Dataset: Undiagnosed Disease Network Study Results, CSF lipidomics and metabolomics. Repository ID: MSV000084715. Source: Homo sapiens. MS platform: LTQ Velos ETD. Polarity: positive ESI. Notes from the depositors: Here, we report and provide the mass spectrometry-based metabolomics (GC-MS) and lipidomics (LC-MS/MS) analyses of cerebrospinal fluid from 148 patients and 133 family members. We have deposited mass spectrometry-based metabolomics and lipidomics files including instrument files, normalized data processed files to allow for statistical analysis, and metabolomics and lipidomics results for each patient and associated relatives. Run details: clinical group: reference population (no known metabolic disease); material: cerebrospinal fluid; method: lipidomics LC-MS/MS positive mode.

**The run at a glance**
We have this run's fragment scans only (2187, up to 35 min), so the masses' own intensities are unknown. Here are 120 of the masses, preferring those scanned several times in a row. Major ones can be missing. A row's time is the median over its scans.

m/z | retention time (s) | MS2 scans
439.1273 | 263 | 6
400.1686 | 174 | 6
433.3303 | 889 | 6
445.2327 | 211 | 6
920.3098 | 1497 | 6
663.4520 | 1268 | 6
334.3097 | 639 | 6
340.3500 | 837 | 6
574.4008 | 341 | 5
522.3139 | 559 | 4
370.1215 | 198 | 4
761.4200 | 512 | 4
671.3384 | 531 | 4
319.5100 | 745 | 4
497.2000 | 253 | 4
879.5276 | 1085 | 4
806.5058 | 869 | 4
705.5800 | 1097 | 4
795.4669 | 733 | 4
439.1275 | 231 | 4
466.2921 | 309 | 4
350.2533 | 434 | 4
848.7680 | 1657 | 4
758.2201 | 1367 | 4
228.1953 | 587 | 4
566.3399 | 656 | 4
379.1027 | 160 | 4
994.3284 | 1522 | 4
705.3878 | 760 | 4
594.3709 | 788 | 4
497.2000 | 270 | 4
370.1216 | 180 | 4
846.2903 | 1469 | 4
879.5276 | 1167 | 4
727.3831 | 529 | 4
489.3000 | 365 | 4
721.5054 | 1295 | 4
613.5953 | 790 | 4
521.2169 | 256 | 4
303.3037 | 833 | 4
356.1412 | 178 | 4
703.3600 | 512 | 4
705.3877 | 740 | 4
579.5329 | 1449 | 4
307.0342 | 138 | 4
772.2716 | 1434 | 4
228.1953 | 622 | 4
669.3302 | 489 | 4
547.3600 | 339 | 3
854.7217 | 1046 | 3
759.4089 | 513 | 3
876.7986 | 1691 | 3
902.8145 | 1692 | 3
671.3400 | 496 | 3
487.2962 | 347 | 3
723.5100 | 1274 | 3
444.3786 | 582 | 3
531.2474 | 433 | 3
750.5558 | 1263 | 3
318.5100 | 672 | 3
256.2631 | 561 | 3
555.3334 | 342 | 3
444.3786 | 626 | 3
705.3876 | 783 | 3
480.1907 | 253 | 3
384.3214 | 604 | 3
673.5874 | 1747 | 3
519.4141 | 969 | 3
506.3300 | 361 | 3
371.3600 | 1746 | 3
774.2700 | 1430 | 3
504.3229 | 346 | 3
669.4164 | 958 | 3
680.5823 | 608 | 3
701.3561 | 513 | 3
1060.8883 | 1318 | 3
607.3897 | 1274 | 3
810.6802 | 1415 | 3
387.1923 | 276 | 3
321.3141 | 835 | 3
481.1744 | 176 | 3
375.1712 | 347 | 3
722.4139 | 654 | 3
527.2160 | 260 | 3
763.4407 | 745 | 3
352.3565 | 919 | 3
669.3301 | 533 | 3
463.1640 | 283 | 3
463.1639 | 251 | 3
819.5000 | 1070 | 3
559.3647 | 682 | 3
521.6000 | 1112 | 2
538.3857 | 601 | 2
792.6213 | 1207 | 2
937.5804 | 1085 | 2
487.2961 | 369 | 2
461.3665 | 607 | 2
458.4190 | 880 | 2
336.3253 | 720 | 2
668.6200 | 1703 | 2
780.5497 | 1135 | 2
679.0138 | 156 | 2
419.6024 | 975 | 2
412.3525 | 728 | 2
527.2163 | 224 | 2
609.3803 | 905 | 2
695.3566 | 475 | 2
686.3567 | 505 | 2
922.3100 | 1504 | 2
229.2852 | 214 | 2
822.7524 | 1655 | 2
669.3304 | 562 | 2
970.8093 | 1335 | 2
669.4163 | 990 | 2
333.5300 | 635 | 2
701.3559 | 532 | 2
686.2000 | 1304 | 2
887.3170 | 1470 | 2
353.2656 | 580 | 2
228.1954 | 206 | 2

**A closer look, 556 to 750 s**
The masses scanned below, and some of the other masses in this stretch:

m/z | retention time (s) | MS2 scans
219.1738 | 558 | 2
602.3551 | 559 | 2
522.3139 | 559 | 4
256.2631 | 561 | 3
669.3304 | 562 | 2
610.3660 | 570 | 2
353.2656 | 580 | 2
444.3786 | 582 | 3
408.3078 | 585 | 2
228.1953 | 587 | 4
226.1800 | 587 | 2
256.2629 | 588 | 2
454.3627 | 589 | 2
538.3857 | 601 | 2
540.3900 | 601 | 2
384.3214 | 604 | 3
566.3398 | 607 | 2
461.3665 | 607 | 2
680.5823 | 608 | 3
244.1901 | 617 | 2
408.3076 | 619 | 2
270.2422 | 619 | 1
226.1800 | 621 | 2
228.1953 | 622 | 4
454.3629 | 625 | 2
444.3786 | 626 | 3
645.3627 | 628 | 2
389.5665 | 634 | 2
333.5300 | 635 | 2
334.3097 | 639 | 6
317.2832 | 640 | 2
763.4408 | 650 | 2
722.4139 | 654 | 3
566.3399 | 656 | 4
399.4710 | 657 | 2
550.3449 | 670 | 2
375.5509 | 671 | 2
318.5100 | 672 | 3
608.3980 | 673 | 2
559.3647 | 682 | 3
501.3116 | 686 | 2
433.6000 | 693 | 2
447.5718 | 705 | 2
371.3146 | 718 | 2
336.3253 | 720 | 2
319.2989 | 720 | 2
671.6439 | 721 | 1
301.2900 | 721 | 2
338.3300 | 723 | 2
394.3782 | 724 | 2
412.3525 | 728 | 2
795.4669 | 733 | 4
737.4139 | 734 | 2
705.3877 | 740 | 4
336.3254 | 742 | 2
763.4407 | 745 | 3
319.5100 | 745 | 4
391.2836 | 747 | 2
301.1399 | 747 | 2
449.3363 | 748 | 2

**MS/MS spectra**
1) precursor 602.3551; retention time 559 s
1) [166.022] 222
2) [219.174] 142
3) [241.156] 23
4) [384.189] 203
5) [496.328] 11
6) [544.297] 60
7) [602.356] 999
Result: [M+Na]+ of C34H49N3O5, probably Cn1c(=O)n(Cc2cc(C(C)(C)C)c(O)c(C(C)(C)C)c2)c(=O)n(Cc2cc(C(C)(C)C)c(O)c(C(C)(C)C)c2)c1=O. Confidence 0.77. Likely class: Benzene and substituted derivatives.
Peak formulas, by exact mass:
166.022: C4H5N3NaO3+
219.174: C15H23O+
241.156: C15H22NaO+
384.189: C19H27N3NaO4+
496.328: C31H43N3NaO+
602.356: C34H49N3NaO5+ precursor
Chance of each structure for C34H49N3O5 [M+Na]+:
Cn1c(=O)n(Cc2cc(C(C)(C)C)c(O)c(C(C)(C)C)c2)c(=O)n(Cc2cc(C(C)(C)C)c(O)c(C(C)(C)C)c2)c1=O (0.77)
not listed (0.23)

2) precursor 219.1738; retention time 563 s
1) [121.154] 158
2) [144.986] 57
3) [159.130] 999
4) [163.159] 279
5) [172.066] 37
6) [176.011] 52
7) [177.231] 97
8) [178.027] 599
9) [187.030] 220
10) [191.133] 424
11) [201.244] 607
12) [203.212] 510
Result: Tentative composition C15H23O+. This scan alone may not settle the call. Some main peaks are unassigned, so the spectrum may be mixed.

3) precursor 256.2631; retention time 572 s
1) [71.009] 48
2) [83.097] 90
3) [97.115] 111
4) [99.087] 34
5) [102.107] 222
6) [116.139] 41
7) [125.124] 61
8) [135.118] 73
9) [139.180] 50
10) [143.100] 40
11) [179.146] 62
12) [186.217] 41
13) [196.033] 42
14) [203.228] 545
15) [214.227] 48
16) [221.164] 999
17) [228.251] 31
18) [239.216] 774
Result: Tentative composition C16H34NO+. This scan alone may not settle the call. Some main peaks are unassigned, so the spectrum may be mixed.

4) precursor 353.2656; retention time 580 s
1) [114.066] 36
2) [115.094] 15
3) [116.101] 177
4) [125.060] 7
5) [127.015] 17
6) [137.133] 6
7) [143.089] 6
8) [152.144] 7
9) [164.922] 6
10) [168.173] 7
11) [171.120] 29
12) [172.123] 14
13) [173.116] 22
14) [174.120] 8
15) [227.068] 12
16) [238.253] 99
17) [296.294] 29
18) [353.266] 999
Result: Tentative composition C19H38NaO4+. This ion alone may not settle the call.

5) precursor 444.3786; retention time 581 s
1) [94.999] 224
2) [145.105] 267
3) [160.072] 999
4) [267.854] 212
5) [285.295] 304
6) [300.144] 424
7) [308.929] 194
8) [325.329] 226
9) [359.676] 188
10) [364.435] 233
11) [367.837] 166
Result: Tentative composition C24H50N3O4+. This scan alone may not settle the call.

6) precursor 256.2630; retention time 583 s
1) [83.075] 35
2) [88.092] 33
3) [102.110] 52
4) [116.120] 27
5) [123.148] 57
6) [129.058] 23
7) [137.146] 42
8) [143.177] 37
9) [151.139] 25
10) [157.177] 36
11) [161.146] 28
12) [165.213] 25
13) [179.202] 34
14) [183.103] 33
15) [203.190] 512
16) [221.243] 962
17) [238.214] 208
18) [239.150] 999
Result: Tentative composition C16H34NO+. This scan alone may not settle the call. Some main peaks are unassigned, so the spectrum may be mixed.

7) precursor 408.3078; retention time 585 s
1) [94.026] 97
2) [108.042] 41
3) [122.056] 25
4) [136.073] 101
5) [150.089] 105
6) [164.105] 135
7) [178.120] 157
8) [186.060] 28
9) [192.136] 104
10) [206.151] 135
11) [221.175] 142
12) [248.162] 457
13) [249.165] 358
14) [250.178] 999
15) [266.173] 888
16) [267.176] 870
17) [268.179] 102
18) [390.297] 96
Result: Tentative composition C22H43NNaO4+. This ion alone may not settle the call. Confidence 0.65.
Peak formulas, by exact mass:
94.026: C3H5NNaO+
108.042: C4H7NNaO+
136.073: C6H11NNaO+
150.089: C7H13NNaO+
164.105: C8H15NNaO+
178.120: C9H17NNaO+
192.136: C10H19NNaO+
206.151: C11H21NNaO+
221.175: C11H25O4+
248.162: C13H23NNaO2+
250.178: C13H25NNaO2+
266.173: C13H25NNaO3+
390.297: C22H41NNaO3+ (H2O lost)

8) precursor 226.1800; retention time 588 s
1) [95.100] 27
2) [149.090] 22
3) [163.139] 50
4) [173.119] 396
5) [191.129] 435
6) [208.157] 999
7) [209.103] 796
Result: The ion is C13H24NO2+. This scan alone may not settle the call. Some main peaks are unassigned, so the spectrum may be mixed.

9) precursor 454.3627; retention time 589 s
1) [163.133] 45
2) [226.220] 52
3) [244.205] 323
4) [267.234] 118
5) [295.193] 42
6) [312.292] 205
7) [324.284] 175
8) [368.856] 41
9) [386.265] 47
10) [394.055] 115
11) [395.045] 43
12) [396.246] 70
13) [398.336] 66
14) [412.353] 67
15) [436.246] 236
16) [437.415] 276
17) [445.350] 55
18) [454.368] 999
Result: Mass differences fit C2H2O to 412.353. Small ions: 163.133 C8H19O3+. Formula: undetermined. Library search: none.

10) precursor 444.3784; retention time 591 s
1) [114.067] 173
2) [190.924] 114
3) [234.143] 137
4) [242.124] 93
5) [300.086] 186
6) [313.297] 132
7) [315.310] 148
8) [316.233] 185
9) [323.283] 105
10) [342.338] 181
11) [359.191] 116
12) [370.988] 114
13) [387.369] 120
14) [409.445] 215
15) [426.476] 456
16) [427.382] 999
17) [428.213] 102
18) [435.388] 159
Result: Tentative composition C24H50N3O4+. This scan alone may not settle the call. Some main peaks are unassigned, so the spectrum may be mixed.

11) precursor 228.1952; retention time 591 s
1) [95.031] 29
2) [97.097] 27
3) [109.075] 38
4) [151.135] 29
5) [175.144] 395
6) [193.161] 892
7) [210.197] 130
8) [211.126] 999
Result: Tentative composition C13H26NO2+. Some main peaks are unassigned, so the spectrum may be mixed.

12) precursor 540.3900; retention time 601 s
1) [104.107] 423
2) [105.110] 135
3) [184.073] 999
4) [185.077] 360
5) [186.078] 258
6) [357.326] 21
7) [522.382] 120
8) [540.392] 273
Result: Mass differences fit H2O to 522.382. Small ions: 104.107 C5H14NO+. Formula: undetermined. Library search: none.

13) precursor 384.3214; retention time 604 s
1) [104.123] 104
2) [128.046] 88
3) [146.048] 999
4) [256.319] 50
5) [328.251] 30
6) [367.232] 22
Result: The ion is C21H42N3O3+. This scan alone may not settle the call.

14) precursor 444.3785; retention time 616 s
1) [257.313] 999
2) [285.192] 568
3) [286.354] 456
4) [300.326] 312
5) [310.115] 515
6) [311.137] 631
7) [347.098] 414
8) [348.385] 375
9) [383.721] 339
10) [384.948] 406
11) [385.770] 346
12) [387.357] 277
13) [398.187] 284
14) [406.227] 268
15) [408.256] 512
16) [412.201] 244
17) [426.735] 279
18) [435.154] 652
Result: Reads as siloxane background ion. This scan alone may not settle the call. Confidence 0.93.

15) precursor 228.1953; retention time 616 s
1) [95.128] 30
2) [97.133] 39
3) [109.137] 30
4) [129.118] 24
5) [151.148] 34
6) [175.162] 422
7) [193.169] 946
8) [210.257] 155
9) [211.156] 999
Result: Tentative composition C13H26NO2+. This scan alone may not settle the call. Some main peaks are unassigned, so the spectrum may be mixed.

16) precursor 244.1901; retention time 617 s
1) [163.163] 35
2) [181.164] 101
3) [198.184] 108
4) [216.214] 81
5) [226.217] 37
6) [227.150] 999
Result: The ion is C13H26NO3+. This scan alone may not settle the call.

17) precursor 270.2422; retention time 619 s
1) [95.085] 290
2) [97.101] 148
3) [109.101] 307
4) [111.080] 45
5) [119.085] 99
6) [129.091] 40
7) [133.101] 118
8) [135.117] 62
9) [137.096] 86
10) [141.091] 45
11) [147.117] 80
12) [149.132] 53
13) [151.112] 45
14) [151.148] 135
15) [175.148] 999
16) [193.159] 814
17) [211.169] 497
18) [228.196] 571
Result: The ion is C16H32NO2+. Confidence 0.99.
Peak formulas, by exact mass:
95.085: C7H11+
97.101: C7H13+
109.101: C8H13+
111.080: C7H11O+
119.085: C9H11+
133.101: C10H13+
135.117: C10H15+
137.096: C9H13O+
141.091: C8H13O2+
147.117: C11H15+
151.148: C11H19+
175.148: C13H19+
193.159: C13H21O+
211.169: C13H23O2+ (C3H9N lost)
228.196: C13H26NO2+ (C3H6 lost)

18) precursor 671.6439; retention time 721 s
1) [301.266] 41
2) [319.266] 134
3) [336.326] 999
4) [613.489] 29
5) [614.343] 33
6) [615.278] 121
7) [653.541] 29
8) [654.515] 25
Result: Possibly a dimer of the ion at 336.326. Tentative formulas, best first: C44H83N2O2+, score 0.30. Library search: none.

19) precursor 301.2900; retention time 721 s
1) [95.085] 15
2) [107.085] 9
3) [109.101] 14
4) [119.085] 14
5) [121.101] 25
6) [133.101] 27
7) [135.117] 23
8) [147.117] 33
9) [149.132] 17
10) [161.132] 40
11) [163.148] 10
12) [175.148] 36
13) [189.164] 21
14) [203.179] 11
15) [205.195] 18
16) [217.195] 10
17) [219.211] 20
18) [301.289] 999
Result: Small ions: 163.148 C12H19+, 161.132 C12H17+, 149.132 C11H17+, 147.117 C11H15+, 135.117 C10H15+, 133.101 C10H13+, 121.101 C9H13+, 119.085 C9H11+, 109.101 C8H13+, 107.085 C8H11+, 95.085 C7H11+. Formula: undetermined. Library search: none.

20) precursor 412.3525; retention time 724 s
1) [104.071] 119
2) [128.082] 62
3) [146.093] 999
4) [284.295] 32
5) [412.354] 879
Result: Likely formula C23H45N3O3 ([M+H]+, ion C23H46N3O3+). Confidence 0.97.
Peak formulas, by exact mass:
104.071: C4H10NO2+
128.082: C5H10N3O+
146.093: C5H12N3O2+
412.354: C23H46N3O3+ precursor
Chance of each structure for C23H45N3O3 [M+H]+:
CCCCCCCCCCCCCCCCCC(=O)NC(=N)N(C)CC(=O)OC (in silico) (0.13)
CCCCCCCCCCCCCCCCCC(=O)N(CCCC(=O)O)C(=N)N (in silico) (0.03)
not listed (0.84)

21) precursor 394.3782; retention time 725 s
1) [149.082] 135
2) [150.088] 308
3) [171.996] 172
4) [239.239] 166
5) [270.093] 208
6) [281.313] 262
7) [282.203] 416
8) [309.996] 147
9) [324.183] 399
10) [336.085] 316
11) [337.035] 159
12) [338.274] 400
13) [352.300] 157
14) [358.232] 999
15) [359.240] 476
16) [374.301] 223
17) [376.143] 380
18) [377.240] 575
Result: Small ions: 149.082 C7H9N4+. Formula: undetermined. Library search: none.

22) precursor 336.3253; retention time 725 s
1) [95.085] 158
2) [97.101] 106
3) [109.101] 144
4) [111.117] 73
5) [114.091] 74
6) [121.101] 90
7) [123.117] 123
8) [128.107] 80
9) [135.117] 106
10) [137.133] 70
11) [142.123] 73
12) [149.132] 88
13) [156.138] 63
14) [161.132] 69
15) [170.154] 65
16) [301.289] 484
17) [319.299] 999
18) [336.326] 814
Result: The ion is C22H42NO+. Confidence 0.98.
Peak formulas, by exact mass:
95.085: C7H11+
97.101: C7H13+
109.101: C8H13+
111.117: C8H15+
114.091: C6H12NO+
121.101: C9H13+
123.117: C9H15+
128.107: C7H14NO+
135.117: C10H15+
137.133: C10H17+
142.123: C8H16NO+
149.132: C11H17+
156.138: C9H18NO+
161.132: C12H17+
170.154: C10H20NO+
301.289: C22H37+ (H2O + NH3 lost)
319.299: C22H39O+ (NH3 lost)
336.326: C22H42NO+ precursor

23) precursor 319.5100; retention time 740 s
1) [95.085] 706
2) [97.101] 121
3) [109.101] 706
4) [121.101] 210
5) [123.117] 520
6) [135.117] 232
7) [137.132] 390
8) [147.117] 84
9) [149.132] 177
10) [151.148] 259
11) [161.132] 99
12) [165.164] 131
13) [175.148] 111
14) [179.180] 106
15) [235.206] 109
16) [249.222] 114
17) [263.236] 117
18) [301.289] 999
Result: Small ions: 109.101 C8H13+, 97.101 C7H13+, 95.085 C7H11+. Formula: undetermined. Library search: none.

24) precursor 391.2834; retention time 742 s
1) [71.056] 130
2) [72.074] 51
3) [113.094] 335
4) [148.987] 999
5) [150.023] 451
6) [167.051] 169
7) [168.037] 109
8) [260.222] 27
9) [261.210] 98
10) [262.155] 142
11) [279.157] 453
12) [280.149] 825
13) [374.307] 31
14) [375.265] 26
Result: Tentative composition C24H39O4+. This scan alone may not settle the call. Some main peaks are unassigned, so the spectrum may be mixed.

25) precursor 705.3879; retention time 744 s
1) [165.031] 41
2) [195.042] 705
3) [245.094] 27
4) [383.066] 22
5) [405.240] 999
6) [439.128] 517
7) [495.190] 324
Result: Tentative formulas, best first: C35H63O10P2+, score 0.12. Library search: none.

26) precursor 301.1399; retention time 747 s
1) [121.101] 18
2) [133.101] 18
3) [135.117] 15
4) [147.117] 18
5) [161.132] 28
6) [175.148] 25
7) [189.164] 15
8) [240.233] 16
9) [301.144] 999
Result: Likely formula C16H22O4 ([M+Na]+, ion C16H22NaO4+). Confidence 0.78.
Peak formulas, by exact mass:
121.101: C9H13+
133.101: C10H13+
135.117: C10H15+
147.117: C11H15+
161.132: C12H17+
175.148: C13H19+
189.164: C14H21+
301.144: C16H22NaO4+ precursor
Chance of each structure for C16H22O4 [M+Na]+:
Diisobutyl phthalate, CC(C)COC(=O)c1ccccc1C(=O)OCC(C)C (0.22)
Dibutyl terephthalate, CCCCOC(=O)c1ccc(C(=O)OCCCC)cc1 (0.08)
not listed (0.70)

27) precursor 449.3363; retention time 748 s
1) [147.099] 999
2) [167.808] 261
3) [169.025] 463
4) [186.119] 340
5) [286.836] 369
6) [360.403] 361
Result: Tentative composition C26H45N2O4+. This scan alone may not settle the call.

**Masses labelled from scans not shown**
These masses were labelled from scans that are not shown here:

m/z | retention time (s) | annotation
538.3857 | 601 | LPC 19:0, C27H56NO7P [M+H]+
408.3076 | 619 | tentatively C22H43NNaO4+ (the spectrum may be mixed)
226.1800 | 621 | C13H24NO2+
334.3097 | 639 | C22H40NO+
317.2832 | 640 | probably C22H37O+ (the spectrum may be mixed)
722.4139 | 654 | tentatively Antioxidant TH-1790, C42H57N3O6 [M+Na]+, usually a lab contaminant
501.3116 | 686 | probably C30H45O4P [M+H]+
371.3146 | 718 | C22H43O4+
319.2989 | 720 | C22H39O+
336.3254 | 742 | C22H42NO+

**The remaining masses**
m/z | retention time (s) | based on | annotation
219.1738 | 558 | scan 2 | tentatively C15H23O+ (the spectrum may be mixed)
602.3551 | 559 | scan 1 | likely Cn1c(=O)n(Cc2cc(C(C)(C)C)c(O)c(C(C)(C)C)c2)c(=O)n(Cc2cc(C(C)(C)C)c(O)c(C(C)(C)C)c2)c1=O, C34H49N3O5 [M+Na]+, usually a lab contaminant
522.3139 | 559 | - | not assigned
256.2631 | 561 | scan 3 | tentatively C16H34NO+ (the spectrum may be mixed)
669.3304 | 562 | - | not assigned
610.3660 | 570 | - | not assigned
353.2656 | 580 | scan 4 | tentatively C19H38NaO4+
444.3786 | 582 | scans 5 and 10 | tentatively C24H50N3O4+
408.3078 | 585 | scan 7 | tentatively C22H43NNaO4+
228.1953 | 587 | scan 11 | tentatively C13H26NO2+ (the spectrum may be mixed)
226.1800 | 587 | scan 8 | probably C13H24NO2+ (the spectrum may be mixed)
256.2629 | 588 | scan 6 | tentatively C16H34NO+ (the spectrum may be mixed)
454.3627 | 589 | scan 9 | not assigned
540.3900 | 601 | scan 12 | not assigned
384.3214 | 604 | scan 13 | probably C21H42N3O3+
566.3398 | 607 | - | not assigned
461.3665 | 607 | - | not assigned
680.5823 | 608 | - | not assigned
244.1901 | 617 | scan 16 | probably C13H26NO3+
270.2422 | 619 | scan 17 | C16H32NO2+
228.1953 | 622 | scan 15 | tentatively C13H26NO2+ (the spectrum may be mixed)
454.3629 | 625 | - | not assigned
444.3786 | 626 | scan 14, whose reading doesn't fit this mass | not assigned
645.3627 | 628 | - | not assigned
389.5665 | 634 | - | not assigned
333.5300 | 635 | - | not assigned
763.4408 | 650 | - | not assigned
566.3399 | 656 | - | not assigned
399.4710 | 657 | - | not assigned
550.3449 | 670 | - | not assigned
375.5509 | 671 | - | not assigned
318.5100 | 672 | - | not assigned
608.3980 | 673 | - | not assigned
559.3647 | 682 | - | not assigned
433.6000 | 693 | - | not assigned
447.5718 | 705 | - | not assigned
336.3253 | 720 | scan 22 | C22H42NO+
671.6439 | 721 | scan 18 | not assigned
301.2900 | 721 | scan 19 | not assigned
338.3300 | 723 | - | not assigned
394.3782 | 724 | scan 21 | not assigned
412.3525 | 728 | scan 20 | probably C23H45N3O3 [M+H]+
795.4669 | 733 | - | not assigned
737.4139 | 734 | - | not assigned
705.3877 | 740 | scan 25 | not assigned
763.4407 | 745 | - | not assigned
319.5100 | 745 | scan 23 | not assigned
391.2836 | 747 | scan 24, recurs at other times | tentatively C24H39O4+ (the spectrum may be mixed) (perhaps background, or a peak's tail)
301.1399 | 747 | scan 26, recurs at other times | probably C16H22O4 [M+Na]+ (perhaps background, or a peak's tail)
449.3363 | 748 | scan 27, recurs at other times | tentatively C26H45N2O4+ (perhaps background, or a peak's tail)